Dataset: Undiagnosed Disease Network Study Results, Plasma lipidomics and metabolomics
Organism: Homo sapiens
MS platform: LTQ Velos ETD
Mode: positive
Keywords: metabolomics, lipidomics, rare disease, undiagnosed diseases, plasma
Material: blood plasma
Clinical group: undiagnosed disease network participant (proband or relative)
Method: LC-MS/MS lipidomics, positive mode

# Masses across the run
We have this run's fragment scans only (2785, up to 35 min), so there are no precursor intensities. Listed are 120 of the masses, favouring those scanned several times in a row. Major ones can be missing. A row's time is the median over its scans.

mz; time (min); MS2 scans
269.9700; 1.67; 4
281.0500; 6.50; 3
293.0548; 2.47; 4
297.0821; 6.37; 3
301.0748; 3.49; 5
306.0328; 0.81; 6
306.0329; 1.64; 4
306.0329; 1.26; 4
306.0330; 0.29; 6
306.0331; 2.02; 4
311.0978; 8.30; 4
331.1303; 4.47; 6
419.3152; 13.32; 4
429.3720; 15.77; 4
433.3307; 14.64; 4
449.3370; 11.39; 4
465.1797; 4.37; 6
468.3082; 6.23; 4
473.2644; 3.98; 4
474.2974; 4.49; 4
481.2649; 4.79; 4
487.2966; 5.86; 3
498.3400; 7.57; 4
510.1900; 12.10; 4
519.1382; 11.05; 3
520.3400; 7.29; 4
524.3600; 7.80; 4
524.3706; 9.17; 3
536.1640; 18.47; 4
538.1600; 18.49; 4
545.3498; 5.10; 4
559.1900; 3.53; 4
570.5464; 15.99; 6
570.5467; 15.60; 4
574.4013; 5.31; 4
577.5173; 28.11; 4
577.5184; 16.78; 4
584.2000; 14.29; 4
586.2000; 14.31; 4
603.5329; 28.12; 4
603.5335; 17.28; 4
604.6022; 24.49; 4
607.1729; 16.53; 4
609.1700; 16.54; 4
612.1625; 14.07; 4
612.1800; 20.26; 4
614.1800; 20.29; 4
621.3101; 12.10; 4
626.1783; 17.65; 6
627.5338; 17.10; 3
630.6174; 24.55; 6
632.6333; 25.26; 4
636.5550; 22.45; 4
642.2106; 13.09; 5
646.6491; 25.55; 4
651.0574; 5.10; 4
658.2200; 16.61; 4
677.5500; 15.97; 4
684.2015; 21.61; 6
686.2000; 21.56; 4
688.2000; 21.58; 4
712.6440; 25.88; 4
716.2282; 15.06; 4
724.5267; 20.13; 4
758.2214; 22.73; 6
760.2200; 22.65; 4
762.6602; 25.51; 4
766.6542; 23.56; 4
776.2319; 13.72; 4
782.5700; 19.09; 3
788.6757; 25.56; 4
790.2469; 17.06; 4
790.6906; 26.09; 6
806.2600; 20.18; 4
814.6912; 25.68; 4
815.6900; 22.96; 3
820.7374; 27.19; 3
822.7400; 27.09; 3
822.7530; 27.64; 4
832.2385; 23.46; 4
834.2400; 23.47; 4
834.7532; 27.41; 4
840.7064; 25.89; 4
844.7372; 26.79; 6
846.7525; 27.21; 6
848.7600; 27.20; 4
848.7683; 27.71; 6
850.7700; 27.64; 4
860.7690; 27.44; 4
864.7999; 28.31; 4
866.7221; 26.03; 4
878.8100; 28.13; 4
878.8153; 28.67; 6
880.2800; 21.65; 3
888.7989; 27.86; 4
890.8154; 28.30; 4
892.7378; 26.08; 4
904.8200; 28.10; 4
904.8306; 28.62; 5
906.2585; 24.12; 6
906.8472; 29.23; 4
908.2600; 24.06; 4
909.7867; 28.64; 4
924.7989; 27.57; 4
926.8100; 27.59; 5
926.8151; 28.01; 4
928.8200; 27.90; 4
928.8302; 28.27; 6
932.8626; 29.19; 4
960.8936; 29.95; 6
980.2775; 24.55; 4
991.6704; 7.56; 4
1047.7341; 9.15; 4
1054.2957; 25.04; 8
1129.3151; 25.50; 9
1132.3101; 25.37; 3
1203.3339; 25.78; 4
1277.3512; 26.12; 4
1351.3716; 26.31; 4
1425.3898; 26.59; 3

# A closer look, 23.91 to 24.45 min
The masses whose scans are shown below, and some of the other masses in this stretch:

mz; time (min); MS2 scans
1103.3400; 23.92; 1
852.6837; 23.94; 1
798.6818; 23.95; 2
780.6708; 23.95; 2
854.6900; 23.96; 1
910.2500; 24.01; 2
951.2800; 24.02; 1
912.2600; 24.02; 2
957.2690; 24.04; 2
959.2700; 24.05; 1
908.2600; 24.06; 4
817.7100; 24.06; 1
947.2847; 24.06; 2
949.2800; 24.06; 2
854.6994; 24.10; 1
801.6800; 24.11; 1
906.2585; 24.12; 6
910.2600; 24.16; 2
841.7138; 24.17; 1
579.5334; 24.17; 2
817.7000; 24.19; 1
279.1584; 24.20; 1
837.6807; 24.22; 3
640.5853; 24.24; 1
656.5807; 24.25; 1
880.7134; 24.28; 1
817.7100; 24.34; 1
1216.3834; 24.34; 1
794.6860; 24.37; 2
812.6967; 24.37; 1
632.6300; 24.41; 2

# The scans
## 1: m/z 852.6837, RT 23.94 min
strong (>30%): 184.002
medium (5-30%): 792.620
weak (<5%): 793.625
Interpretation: Ion formula probably C50H95NO7P+. This scan alone may not settle the call.

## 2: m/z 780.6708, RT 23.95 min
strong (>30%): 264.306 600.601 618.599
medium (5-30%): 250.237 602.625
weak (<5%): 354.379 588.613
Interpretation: Assigned ions: 618.599 C44H76N+, 602.625 C41H80NO+. Ion formula probably C47H90NO7+.

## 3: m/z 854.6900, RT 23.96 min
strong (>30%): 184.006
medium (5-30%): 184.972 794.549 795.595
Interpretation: Ion formula probably C50H95NO7P+. The selected precursor is its M+2 isotope peak.

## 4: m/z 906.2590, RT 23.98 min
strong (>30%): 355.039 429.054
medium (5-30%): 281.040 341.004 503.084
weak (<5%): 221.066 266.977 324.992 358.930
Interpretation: Likely siloxane background ion. This scan alone may not settle the call. (p = 0.93)

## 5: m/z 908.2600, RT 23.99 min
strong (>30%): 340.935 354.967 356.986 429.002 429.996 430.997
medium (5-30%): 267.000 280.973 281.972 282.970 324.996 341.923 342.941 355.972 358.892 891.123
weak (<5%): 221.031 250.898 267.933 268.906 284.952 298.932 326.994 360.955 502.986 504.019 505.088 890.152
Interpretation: Likely siloxane background ion. This scan alone may not settle the call. (p = 0.93)

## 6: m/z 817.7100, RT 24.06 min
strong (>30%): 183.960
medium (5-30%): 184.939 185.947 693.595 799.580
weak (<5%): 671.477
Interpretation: Ion formula probably C47H98N2O6P+. This scan alone may not settle the call. Some main peaks are unassigned, so the spectrum may be mixed.

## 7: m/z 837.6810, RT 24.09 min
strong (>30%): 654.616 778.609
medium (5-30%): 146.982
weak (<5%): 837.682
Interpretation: Precursor loses C3H9N to 778.609. Likely the lipid SM 42:1;O2 (C47H95N2O6P, [M+Na]+). (p = 0.83)

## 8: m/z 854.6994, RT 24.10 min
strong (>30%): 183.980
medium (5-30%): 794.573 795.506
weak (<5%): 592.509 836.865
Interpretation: Ion formula probably C50H97NO7P+. This scan alone may not settle the call. (p = 0.72)

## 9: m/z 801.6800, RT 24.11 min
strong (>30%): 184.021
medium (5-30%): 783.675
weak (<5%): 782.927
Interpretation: Ion formula probably C46H94N2O6P+. This scan alone may not settle the call. Some main peaks are unassigned, so the spectrum may be mixed.

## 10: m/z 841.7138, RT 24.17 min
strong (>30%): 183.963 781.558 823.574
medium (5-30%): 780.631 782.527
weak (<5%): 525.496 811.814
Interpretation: The ion is C49H98N2O6P+. This scan alone may not settle the call. Some main peaks are unassigned, so the spectrum may be mixed.

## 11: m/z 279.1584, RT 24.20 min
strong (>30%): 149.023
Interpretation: Ion C16H23O4+, likely [M+H]+ of C16H22O4; structure open. (p = 0.96)

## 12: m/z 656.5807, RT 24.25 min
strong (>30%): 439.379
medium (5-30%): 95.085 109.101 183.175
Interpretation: Lipid: TG 36:0 (C39H74O6, [M+NH4]+).

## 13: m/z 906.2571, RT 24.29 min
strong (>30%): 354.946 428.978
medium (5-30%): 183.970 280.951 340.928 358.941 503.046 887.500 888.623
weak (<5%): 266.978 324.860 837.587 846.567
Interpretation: Likely siloxane background ion. This scan alone may not settle the call. (p = 0.93)

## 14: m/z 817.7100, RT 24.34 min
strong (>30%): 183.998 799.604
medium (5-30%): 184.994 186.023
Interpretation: Ion formula probably C47H98N2O6P+. This scan alone may not settle the call. Some main peaks are unassigned, so the spectrum may be mixed.

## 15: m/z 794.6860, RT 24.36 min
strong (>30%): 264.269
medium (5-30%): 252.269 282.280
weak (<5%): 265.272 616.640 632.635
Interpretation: Assigned product ions: 616.640 C42H82NO+, 282.280 C18H36NO+, 264.269 C18H34N+, 252.269 C17H34N+. Ion C48H92NO7+, likely [M+H-H2O]+ of C48H93NO8; structure open. (p = 0.99)

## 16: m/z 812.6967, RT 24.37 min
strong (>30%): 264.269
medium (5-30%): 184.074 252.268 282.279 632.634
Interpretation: [M+H]+ of HexCer 18:1;O2/24:0, C48H93NO8 (rule-based lipid annotation).

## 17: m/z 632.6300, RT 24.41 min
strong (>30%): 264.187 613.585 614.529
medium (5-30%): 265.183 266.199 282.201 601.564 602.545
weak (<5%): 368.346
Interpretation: The ion is C42H82NO2+. This scan alone may not settle the call. Some main peaks are unassigned, so the spectrum may be mixed.

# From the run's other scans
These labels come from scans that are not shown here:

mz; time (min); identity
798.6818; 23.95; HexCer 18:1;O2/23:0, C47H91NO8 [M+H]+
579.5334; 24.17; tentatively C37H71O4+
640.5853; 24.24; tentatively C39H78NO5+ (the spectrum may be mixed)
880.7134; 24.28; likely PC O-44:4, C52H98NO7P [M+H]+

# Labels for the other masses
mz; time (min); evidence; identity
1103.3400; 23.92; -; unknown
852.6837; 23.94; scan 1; tentatively C50H95NO7P+
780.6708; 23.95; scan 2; tentatively C47H90NO7+
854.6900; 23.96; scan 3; perhaps an isotope peak of C50H95NO7P+
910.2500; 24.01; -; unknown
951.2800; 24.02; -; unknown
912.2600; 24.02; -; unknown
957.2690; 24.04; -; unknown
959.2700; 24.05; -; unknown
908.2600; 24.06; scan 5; probably a siloxane background ion
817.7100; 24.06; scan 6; tentatively C47H98N2O6P+ (the spectrum may be mixed)
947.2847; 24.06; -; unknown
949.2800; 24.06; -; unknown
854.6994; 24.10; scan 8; tentatively C50H97NO7P+
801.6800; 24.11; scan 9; tentatively C46H94N2O6P+ (the spectrum may be mixed)
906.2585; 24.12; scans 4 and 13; probably a siloxane background ion
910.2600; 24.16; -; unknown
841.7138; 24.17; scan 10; probably C49H98N2O6P+ (the spectrum may be mixed)
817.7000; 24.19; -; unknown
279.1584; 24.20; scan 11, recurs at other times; probably C16H22O4 [M+H]+ (perhaps background, or a peak's tail)
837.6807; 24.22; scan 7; likely SM 42:1;O2, C47H95N2O6P [M+Na]+
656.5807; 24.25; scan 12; TG 36:0, C39H74O6 [M+NH4]+
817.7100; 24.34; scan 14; tentatively C47H98N2O6P+ (the spectrum may be mixed)
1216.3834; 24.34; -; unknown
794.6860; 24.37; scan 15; probably C48H93NO8 [M+H-H2O]+
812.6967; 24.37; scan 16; HexCer 18:1;O2/24:0, C48H93NO8 [M+H]+
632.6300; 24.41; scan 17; probably C42H82NO2+ (the spectrum may be mixed)